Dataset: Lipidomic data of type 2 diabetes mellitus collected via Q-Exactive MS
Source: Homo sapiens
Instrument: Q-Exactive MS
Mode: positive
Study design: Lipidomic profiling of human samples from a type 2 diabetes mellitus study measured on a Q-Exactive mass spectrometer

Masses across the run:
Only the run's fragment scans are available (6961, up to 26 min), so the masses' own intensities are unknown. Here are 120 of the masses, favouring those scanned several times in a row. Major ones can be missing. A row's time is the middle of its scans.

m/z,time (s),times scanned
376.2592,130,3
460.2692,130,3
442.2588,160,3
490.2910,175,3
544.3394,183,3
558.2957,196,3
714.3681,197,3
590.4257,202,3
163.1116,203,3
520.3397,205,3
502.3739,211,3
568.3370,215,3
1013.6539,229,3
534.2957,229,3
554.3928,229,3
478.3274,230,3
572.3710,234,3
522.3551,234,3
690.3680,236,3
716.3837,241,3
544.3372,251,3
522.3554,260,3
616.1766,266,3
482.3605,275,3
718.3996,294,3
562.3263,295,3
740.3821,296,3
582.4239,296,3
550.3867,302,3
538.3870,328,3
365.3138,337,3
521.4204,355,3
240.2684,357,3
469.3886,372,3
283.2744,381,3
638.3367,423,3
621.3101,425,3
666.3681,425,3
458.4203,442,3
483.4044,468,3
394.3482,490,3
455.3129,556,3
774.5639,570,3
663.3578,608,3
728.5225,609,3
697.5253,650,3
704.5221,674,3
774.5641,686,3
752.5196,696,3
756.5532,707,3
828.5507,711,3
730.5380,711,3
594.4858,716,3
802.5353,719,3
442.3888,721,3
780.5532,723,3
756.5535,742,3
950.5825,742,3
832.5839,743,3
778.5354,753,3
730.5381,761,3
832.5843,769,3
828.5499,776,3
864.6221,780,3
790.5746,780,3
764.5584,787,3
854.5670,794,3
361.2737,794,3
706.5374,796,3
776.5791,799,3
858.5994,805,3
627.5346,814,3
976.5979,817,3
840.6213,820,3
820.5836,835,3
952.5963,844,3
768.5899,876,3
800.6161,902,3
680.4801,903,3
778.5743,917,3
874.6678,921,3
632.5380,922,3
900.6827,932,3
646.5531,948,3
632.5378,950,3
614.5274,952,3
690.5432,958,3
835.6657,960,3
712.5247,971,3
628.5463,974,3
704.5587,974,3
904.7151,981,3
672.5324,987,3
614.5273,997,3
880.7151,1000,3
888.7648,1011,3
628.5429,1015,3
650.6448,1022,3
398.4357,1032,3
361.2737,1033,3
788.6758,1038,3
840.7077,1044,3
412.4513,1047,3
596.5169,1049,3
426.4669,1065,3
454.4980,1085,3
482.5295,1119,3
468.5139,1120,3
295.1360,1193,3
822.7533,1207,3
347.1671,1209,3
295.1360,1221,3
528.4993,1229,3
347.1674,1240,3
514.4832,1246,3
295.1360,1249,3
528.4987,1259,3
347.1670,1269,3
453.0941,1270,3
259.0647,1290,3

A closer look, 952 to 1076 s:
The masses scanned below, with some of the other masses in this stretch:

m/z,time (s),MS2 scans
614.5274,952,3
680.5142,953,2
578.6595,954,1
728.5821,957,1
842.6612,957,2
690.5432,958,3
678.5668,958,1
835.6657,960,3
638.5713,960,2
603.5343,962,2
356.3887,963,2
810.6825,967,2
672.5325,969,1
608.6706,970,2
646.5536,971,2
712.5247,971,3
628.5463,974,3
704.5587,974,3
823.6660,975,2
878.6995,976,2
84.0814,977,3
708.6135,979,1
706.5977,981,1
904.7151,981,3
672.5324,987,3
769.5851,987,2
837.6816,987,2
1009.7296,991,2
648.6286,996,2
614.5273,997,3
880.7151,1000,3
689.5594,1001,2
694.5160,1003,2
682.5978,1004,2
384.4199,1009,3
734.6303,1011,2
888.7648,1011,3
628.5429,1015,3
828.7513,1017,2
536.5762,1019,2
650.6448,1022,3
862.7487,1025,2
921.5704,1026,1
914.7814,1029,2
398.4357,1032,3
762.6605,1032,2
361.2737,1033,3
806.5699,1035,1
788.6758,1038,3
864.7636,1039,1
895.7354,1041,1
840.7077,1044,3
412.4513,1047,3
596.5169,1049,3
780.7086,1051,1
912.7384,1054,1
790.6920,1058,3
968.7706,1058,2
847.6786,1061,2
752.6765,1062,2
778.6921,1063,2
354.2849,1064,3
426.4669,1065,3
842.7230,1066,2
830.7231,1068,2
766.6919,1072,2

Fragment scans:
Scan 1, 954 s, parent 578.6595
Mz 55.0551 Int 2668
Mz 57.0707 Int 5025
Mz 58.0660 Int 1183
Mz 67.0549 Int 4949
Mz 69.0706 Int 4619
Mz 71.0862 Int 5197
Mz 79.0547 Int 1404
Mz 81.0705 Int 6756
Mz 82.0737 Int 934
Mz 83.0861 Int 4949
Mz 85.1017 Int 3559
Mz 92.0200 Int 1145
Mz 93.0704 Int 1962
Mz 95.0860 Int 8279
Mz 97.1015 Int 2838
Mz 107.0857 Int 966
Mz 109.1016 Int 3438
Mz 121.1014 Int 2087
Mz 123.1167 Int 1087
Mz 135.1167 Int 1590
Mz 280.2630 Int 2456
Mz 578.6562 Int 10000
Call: Candidate ion formulas, none certain: C40H84N+, score 0.50. Assuming C40H84N+: peaks explained: 97.1015 C7H13+, 85.1017 C6H13+, 83.0861 C6H11+, 71.0862 C5H11+, 69.0706 C5H9+, 58.0660 C3H8N+, 57.0707 C4H9+, 55.0551 C4H7+. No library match.

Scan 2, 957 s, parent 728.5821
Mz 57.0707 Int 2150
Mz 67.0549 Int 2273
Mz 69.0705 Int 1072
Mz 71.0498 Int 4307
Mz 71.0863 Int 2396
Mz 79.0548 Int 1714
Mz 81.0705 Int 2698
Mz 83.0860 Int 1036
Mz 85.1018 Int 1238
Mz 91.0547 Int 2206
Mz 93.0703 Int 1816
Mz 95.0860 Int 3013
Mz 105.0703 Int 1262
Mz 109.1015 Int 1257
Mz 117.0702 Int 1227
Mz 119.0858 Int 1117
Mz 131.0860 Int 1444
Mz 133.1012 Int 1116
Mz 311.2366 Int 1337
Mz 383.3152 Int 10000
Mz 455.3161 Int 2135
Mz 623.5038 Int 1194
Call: Ion formula probably C45H78NO6+.
Fragment ions:
- 623.5038 C41H67O4+
- 455.3161 C29H43O4+
- 133.1012 C10H13+
- 131.0860 C10H11+
- 119.0858 C9H11+
- 117.0702 C9H9+
- 109.1015 C8H13+
- 105.0703 C8H9+
- 95.0860 C7H11+
- 93.0703 C7H9+
- 91.0547 C7H7+
- 85.1018 C6H13+
- 83.0860 C6H11+
- 81.0705 C6H9+
- 79.0548 C6H7+
- 71.0863 C5H11+
- 71.0498 C4H7O+
- 69.0705 C5H9+
- 67.0549 C5H7+
- 57.0707 C4H9+

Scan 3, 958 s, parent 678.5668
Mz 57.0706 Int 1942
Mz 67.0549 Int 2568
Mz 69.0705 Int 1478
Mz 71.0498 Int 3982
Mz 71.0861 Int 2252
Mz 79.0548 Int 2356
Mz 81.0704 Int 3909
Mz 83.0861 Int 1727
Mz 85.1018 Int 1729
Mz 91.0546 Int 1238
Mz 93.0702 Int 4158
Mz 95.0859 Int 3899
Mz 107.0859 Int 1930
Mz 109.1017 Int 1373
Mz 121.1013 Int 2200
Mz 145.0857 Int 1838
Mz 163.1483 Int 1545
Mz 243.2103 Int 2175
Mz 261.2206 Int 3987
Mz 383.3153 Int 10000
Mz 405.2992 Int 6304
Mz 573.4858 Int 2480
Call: Composition C41H76NO6+; not identified further. Class: Glycerolipids.
Fragment ions:
- 163.1483 C12H19+
- 145.0857 C7H13O3+
- 121.1013 C9H13+
- 109.1017 C8H13+
- 107.0859 C8H11+
- 95.0859 C7H11+
- 93.0702 C7H9+
- 91.0546 C7H7+
- 85.1018 C6H13+
- 83.0861 C6H11+
- 81.0704 C6H9+
- 79.0548 C6H7+
- 71.0861 C5H11+
- 71.0498 C4H7O+
- 69.0705 C5H9+
- 67.0549 C5H7+
- 57.0706 C4H9+

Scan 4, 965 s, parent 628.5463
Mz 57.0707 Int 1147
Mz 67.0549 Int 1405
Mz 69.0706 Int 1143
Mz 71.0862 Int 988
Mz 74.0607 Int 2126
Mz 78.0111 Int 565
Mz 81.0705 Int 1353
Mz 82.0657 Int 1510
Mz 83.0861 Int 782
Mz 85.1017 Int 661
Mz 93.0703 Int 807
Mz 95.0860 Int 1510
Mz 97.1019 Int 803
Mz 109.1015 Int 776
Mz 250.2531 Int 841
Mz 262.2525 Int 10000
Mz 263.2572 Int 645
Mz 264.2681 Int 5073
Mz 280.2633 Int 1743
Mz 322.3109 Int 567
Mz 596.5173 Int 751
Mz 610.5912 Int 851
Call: Fragments with one fitting formula: 109.1015 C8H13+, 97.1019 C7H13+, 95.0860 C7H11+, 93.0703 C7H9+, 85.1017 C6H13+, 83.0861 C6H11+, 82.0657 C5H8N+, 81.0705 C6H9+, 74.0607 C3H8NO+, 71.0862 C5H11+, 69.0706 C5H9+, 67.0549 C5H7+. Formula: undetermined. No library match.

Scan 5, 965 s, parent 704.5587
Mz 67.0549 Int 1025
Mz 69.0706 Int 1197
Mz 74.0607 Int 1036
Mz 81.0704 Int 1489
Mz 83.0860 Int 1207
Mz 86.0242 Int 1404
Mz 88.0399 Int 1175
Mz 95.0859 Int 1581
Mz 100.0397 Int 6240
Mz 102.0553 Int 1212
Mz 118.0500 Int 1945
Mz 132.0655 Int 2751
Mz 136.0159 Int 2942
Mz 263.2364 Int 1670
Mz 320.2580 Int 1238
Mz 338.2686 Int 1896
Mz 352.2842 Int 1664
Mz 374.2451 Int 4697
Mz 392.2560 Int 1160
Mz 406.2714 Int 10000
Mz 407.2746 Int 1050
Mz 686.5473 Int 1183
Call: Fragments with one fitting formula: 132.0655 C5H10NO3+, 118.0500 C4H8NO3+, 102.0553 C4H8NO2+, 100.0397 C4H6NO2+, 95.0859 C7H11+, 88.0399 C3H6NO2+, 86.0242 C3H4NO2+, 83.0860 C6H11+, 81.0704 C6H9+, 74.0607 C3H8NO+, 69.0706 C5H9+, 67.0549 C5H7+. Candidate ion formulas, none certain: C41H74N3O6+, score 0.08. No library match.

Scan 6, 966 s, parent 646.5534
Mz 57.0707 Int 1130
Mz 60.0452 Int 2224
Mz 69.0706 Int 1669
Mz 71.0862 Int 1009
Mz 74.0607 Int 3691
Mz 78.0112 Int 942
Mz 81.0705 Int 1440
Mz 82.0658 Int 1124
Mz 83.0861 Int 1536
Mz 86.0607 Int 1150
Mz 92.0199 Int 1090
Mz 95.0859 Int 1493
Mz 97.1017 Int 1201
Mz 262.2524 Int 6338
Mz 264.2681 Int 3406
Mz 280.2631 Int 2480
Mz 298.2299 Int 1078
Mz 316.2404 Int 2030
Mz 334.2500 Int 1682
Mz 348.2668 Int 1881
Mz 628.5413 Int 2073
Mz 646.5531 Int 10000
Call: Fragments with one fitting formula: 97.1017 C7H13+, 95.0859 C7H11+, 86.0607 C4H8NO+, 83.0861 C6H11+, 82.0658 C5H8N+, 81.0705 C6H9+, 74.0607 C3H8NO+, 71.0862 C5H11+. Formula: undetermined. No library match.

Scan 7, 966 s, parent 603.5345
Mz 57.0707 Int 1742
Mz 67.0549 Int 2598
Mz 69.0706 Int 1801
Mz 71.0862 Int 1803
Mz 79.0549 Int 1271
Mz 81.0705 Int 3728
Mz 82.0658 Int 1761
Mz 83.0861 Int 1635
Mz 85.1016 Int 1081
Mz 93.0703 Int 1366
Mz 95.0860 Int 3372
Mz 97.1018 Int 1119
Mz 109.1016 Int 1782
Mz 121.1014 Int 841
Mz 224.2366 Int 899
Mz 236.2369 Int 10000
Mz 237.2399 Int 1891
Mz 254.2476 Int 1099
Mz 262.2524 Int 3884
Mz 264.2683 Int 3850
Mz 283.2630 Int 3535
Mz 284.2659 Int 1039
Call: Ion formula probably C39H71O4+. This spectrum alone may not be enough to confirm it.
Fragment ions:
- 283.2630 C18H35O2+
- 121.1014 C9H13+
- 109.1016 C8H13+
- 97.1018 C7H13+
- 95.0860 C7H11+
- 93.0703 C7H9+
- 85.1016 C6H13+
- 83.0861 C6H11+
- 81.0705 C6H9+
- 79.0549 C6H7+
- 71.0862 C5H11+
- 69.0706 C5H9+
- 67.0549 C5H7+
- 57.0707 C4H9+

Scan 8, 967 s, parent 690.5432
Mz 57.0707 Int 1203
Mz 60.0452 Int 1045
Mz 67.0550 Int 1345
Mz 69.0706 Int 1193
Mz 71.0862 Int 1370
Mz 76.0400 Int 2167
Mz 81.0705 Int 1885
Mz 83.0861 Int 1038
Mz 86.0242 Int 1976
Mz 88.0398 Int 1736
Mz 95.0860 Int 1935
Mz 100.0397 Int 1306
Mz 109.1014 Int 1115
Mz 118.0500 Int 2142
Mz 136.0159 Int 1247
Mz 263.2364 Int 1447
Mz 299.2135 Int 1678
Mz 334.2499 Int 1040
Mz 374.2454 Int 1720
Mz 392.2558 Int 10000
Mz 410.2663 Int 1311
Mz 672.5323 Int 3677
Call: Fragments with one fitting formula: 118.0500 C4H8NO3+, 109.1014 C8H13+, 100.0397 C4H6NO2+, 95.0860 C7H11+, 88.0398 C3H6NO2+, 86.0242 C3H4NO2+, 83.0861 C6H11+, 81.0705 C6H9+, 76.0400 C2H6NO2+, 69.0706 C5H9+. Formula: undetermined. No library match.

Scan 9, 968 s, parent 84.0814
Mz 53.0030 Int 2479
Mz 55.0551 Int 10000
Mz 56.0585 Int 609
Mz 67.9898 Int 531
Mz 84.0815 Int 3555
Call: Ion formula probably C5H10N+.
Fragment ions:
- 84.0815 C5H10N+ precursor
- 55.0551 C4H7+

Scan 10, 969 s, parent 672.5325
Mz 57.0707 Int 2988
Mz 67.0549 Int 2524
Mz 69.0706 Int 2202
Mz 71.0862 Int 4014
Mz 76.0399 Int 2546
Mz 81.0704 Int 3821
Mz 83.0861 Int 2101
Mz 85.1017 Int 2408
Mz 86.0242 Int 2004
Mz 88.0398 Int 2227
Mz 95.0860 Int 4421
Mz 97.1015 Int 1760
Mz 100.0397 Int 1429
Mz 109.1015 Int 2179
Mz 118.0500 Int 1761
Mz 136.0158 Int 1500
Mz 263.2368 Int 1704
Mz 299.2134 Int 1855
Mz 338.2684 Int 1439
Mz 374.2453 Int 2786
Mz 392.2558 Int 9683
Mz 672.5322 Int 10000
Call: Fragments with one fitting formula: 118.0500 C4H8NO3+, 109.1015 C8H13+, 100.0397 C4H6NO2+, 97.1015 C7H13+, 95.0860 C7H11+, 88.0398 C3H6NO2+, 86.0242 C3H4NO2+, 85.1017 C6H13+, 83.0861 C6H11+, 81.0704 C6H9+, 76.0399 C2H6NO2+, 71.0862 C5H11+, 69.0706 C5H9+. Formula: undetermined. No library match.

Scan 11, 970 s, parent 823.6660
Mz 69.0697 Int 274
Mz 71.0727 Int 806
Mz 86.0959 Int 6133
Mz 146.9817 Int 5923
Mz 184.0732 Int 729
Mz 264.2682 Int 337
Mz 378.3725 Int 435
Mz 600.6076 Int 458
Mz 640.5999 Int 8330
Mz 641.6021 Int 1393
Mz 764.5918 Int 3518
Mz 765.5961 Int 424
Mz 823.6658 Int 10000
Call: Composition C46H93N2NaO6P+; not identified further.

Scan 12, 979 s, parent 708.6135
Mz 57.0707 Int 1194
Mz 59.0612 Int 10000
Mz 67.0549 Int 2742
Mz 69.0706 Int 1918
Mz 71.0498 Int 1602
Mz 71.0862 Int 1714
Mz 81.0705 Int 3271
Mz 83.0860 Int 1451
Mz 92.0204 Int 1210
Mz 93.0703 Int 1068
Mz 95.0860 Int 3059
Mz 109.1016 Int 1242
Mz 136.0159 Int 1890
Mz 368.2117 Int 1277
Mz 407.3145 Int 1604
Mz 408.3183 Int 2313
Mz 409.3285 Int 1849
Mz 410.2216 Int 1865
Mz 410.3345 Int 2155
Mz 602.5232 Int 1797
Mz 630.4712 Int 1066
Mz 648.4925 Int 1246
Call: Fragments with one fitting formula: 109.1016 C8H13+, 95.0860 C7H11+, 93.0703 C7H9+, 83.0860 C6H11+, 81.0705 C6H9+, 71.0862 C5H11+, 71.0498 C4H7O+, 69.0706 C5H9+. Formula: undetermined. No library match.

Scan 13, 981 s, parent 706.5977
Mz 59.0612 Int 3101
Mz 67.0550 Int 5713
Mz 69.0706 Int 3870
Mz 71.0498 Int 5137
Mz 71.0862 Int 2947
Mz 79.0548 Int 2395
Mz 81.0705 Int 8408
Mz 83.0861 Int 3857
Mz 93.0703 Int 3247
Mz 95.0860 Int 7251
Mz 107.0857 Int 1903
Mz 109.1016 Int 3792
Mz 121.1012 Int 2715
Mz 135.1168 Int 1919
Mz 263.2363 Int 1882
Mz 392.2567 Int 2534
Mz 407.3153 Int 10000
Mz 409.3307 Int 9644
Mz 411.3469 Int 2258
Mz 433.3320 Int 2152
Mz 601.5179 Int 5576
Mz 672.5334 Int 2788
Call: Composition C43H80NO6+; not identified further. Class: Glycerolipids.
Fragment ions:
- 433.3320 C27H45O4+
- 411.3469 C25H47O4+
- 392.2567 C23H36O5+•
- 135.1168 C10H15+
- 121.1012 C9H13+
- 109.1016 C8H13+
- 107.0857 C8H11+
- 95.0860 C7H11+
- 93.0703 C7H9+
- 83.0861 C6H11+
- 81.0705 C6H9+
- 79.0548 C6H7+
- 71.0862 C5H11+
- 71.0498 C4H7O+
- 69.0706 C5H9+
- 67.0550 C5H7+

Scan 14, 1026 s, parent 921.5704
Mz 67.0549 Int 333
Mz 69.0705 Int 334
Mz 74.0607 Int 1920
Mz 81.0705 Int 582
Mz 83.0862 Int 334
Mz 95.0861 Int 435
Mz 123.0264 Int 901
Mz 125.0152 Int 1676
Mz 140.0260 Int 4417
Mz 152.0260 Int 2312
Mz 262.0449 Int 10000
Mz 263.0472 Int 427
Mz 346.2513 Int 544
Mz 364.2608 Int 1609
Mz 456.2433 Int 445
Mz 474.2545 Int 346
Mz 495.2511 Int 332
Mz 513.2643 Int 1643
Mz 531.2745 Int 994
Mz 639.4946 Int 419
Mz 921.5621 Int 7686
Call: Fragments with one fitting formula: 81.0705 C6H9+, 74.0607 C3H8NO+. Formula: undetermined. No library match.

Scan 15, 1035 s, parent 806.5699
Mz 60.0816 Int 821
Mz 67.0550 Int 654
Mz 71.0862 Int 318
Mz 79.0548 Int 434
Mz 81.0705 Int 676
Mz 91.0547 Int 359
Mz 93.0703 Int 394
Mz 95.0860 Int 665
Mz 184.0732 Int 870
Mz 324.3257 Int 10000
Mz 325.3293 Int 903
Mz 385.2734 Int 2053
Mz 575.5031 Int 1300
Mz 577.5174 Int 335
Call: Composition C46H81NO8P+; not identified further.

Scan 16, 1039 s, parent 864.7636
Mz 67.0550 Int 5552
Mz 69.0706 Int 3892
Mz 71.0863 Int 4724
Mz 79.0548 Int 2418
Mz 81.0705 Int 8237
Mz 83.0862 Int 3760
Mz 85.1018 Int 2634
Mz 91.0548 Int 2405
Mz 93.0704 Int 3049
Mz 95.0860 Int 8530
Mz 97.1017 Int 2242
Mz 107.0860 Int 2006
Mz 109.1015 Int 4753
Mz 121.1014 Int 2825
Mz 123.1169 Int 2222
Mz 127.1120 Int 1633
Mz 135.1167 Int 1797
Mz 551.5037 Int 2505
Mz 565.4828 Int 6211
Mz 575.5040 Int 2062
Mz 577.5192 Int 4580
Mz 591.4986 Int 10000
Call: Ion formula probably C53H102NO7+.
Fragment ions:
- 591.4986 C37H67O5+
- 577.5192 C37H69O4+
- 575.5040 C37H67O4+
- 565.4828 C35H65O5+
- 551.5037 C35H67O4+
- 135.1167 C10H15+
- 127.1120 C8H15O+
- 123.1169 C9H15+
- 121.1014 C9H13+
- 109.1015 C8H13+
- 107.0860 C8H11+
- 97.1017 C7H13+
- 95.0860 C7H11+
- 93.0704 C7H9+
- 91.0548 C7H7+
- 85.1018 C6H13+
- 83.0862 C6H11+
- 81.0705 C6H9+
- 79.0548 C6H7+
- 71.0863 C5H11+
- 69.0706 C5H9+
- 67.0550 C5H7+

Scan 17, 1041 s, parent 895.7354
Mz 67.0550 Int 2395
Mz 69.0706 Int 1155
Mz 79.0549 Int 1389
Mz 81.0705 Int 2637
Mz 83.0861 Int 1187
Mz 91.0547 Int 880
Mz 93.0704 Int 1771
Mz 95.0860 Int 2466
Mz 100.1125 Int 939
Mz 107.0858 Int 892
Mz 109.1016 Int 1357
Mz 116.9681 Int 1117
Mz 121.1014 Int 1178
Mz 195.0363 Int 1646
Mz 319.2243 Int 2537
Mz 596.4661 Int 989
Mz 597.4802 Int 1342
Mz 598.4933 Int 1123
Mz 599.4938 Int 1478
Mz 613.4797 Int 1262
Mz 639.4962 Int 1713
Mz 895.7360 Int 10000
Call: Ion formula probably C55H100NaO7+.
Fragment ions:
- 895.7360 C55H100NaO7+ precursor
- 639.4962 C39H68NaO5+
- 598.4933 C37H67NaO4+•
- 596.4661 C35H64O7+•
- 121.1014 C9H13+
- 109.1016 C8H13+
- 107.0858 C8H11+
- 95.0860 C7H11+
- 93.0704 C7H9+
- 91.0547 C7H7+
- 83.0861 C6H11+
- 81.0705 C6H9+
- 79.0549 C6H7+
- 69.0706 C5H9+
- 67.0550 C5H7+

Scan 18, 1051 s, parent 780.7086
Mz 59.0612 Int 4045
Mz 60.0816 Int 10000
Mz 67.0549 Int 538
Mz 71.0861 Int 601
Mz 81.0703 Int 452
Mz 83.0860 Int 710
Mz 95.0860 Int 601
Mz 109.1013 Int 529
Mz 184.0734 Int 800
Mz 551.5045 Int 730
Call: Fragments with one fitting formula: 109.1013 C8H13+, 95.0860 C7H11+, 83.0860 C6H11+, 71.0861 C5H11+. Formula: undetermined. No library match.

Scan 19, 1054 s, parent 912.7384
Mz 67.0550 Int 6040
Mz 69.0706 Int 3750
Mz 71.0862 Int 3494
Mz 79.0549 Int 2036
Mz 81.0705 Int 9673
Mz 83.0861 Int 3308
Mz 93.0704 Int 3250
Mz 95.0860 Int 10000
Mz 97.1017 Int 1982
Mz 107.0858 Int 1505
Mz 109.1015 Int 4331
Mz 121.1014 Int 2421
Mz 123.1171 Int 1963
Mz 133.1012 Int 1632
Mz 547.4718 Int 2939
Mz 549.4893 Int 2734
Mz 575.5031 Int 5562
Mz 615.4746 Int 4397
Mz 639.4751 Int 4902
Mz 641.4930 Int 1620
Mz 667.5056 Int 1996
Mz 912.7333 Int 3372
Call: Fragments with one fitting formula: 133.1012 C10H13+, 123.1171 C9H15+, 121.1014 C9H13+, 109.1015 C8H13+, 107.0858 C8H11+, 97.1017 C7H13+, 95.0860 C7H11+, 93.0704 C7H9+, 83.0861 C6H11+, 81.0705 C6H9+, 79.0549 C6H7+, 71.0862 C5H11+. Formula: undetermined. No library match.

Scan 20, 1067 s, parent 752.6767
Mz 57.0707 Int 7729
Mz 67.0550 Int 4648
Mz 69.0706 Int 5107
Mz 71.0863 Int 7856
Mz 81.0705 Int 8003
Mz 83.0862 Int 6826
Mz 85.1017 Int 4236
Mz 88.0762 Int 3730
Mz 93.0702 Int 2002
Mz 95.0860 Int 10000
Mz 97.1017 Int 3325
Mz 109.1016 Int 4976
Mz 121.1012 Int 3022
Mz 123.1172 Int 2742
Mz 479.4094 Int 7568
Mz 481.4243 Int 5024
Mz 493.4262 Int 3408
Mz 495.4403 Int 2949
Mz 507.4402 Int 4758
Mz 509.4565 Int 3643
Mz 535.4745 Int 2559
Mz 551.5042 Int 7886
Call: Composition C46H90NO6+; not identified further. Class: Glycerolipids.
Fragment ions:
- 551.5042 C35H67O4+
- 535.4745 C34H63O4+
- 509.4565 C32H61O4+
- 493.4262 C31H57O4+
- 123.1172 C9H15+
- 121.1012 C9H13+
- 109.1016 C8H13+
- 97.1017 C7H13+
- 95.0860 C7H11+
- 93.0702 C7H9+
- 85.1017 C6H13+
- 83.0862 C6H11+
- 81.0705 C6H9+
- 71.0863 C5H11+
- 69.0706 C5H9+
- 67.0550 C5H7+
- 57.0707 C4H9+

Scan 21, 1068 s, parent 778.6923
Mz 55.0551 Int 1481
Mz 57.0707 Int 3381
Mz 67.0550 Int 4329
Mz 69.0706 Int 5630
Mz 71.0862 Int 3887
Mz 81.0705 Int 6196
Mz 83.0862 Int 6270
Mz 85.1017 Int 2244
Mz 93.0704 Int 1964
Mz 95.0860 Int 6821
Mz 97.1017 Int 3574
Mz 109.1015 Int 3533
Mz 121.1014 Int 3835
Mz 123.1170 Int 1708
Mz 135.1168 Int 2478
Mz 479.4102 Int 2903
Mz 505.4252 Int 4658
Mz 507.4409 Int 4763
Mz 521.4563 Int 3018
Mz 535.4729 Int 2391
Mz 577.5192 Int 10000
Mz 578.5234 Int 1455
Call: Lipid: TG 45:2 (C48H88O6, [M+NH4]+).
Fragment ions:
- 577.5192 C37H69O4+
- 535.4729 C34H63O4+
- 507.4409 C32H59O4+
- 505.4252 C32H57O4+
- 479.4102 C30H55O4+
- 135.1168 C10H15+
- 123.1170 C9H15+
- 121.1014 C9H13+
- 109.1015 C8H13+
- 97.1017 C7H13+
- 95.0860 C7H11+
- 93.0704 C7H9+
- 85.1017 C6H13+
- 83.0862 C6H11+
- 81.0705 C6H9+
- 71.0862 C5H11+
- 69.0706 C5H9+
- 67.0550 C5H7+
- 57.0707 C4H9+
- 55.0551 C4H7+

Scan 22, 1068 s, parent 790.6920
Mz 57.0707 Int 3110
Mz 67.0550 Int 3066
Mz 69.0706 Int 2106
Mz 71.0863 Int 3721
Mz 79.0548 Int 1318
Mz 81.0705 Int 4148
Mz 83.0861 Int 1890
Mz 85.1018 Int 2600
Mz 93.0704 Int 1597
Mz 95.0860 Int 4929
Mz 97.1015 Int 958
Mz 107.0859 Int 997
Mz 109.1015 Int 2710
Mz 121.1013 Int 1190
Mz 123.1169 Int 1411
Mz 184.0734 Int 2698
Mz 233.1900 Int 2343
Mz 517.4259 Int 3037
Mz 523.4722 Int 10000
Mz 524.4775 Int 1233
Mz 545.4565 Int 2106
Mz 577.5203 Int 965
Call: [M+NH4]+ of TG 46:3, C49H88O6 (rule-based lipid annotation).
Fragment ions:
- 577.5203 C37H69O4+
- 545.4565 C35H61O4+
- 523.4722 C33H63O4+
- 517.4259 C33H57O4+
- 233.1900 C16H25O+
- 123.1169 C9H15+
- 121.1013 C9H13+
- 109.1015 C8H13+
- 107.0859 C8H11+
- 97.1015 C7H13+
- 95.0860 C7H11+
- 93.0704 C7H9+
- 85.1018 C6H13+
- 83.0861 C6H11+
- 81.0705 C6H9+
- 79.0548 C6H7+
- 71.0863 C5H11+
- 69.0706 C5H9+
- 67.0550 C5H7+
- 57.0707 C4H9+

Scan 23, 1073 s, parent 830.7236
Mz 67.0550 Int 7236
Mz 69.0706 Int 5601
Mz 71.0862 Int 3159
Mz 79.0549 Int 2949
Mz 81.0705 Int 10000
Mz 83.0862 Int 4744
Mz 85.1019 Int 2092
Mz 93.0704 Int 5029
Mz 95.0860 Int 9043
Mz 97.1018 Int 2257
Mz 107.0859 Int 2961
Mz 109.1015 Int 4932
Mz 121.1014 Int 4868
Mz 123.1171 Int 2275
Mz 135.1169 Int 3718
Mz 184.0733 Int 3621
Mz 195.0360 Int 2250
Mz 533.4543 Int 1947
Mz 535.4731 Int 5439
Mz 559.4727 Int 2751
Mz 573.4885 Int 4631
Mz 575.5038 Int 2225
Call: Lipid: TG 49:4 (C52H92O6, [M+NH4]+).
Fragment ions:
- 575.5038 C37H67O4+
- 573.4885 C37H65O4+
- 559.4727 C36H63O4+
- 535.4731 C34H63O4+
- 135.1169 C10H15+
- 123.1171 C9H15+
- 121.1014 C9H13+
- 109.1015 C8H13+
- 107.0859 C8H11+
- 97.1018 C7H13+
- 95.0860 C7H11+
- 93.0704 C7H9+
- 85.1019 C6H13+
- 83.0862 C6H11+
- 81.0705 C6H9+
- 79.0549 C6H7+
- 71.0862 C5H11+
- 69.0706 C5H9+
- 67.0550 C5H7+

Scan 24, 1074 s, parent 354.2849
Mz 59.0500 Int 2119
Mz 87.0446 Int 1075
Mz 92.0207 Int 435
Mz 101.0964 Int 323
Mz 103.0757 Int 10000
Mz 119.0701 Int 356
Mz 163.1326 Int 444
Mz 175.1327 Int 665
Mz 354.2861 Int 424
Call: Likely formula C17H36O6 ([M+NH4]+, ion C17H40NO6+). Class: Organooxygen compounds.
Fragment ions:
- 354.2861 C17H40NO6+ precursor
- 175.1327 C9H19O3+
- 163.1326 C8H19O3+
- 103.0757 C5H11O2+
- 87.0446 C4H7O2+
- 59.0500 C3H7O+
Candidates for C17H36O6 [M+NH4]+, with the chance of each:
- CCCCOCCOCCOCOCCOCCOCCCC: 0.42
- something else: 0.58

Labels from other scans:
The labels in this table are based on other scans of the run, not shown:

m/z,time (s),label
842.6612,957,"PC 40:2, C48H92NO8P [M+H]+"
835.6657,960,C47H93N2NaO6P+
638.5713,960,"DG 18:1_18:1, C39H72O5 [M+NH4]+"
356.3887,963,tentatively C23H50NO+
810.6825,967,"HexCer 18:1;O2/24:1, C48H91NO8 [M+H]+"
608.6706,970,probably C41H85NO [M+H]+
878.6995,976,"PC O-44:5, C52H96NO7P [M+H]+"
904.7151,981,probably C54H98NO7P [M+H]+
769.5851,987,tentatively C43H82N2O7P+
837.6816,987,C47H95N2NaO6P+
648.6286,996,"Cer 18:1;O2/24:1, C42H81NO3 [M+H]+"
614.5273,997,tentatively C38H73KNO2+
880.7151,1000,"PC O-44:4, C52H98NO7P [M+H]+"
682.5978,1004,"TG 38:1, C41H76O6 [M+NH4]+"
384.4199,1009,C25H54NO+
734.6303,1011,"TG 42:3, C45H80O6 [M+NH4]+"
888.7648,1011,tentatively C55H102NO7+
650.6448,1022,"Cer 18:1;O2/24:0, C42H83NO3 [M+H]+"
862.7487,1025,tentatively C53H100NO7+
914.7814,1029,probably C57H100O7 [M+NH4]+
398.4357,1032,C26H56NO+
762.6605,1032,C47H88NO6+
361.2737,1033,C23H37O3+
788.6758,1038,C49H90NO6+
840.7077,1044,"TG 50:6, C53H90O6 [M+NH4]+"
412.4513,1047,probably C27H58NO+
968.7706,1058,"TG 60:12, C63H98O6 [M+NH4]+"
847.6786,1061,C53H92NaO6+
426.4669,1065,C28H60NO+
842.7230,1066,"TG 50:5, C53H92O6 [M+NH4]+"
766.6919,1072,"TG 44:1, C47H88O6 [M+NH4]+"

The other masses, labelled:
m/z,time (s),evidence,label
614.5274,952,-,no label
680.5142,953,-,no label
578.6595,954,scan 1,no label
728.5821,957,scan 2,tentatively C45H78NO6+
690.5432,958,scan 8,no label
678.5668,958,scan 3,C41H76NO6+
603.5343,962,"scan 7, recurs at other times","tentatively C39H71O4+ (perhaps background, or a peak's tail)"
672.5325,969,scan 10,no label
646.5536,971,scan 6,no label
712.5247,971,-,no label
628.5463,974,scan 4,no label
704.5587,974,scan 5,no label
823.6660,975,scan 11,probably C46H93N2NaO6P+
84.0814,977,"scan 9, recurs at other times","tentatively C5H10N+ (perhaps background, or a peak's tail)"
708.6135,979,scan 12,no label
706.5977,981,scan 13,C43H80NO6+
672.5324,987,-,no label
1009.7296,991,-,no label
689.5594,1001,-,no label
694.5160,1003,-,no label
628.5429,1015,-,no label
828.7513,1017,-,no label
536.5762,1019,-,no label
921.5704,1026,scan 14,no label
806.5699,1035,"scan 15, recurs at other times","probably C46H81NO8P+ (perhaps background, or a peak's tail)"
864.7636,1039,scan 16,tentatively C53H102NO7+
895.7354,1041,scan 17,tentatively C55H100NaO7+
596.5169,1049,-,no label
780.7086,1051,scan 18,no label
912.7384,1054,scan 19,no label
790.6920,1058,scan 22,"TG 46:3, C49H88O6 [M+NH4]+"
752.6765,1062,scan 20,C46H90NO6+
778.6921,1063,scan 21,"TG 45:2, C48H88O6 [M+NH4]+"
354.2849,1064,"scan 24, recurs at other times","probably C17H36O6 [M+NH4]+ (perhaps background, or a peak's tail)"
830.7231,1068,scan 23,"TG 49:4, C52H92O6 [M+NH4]+"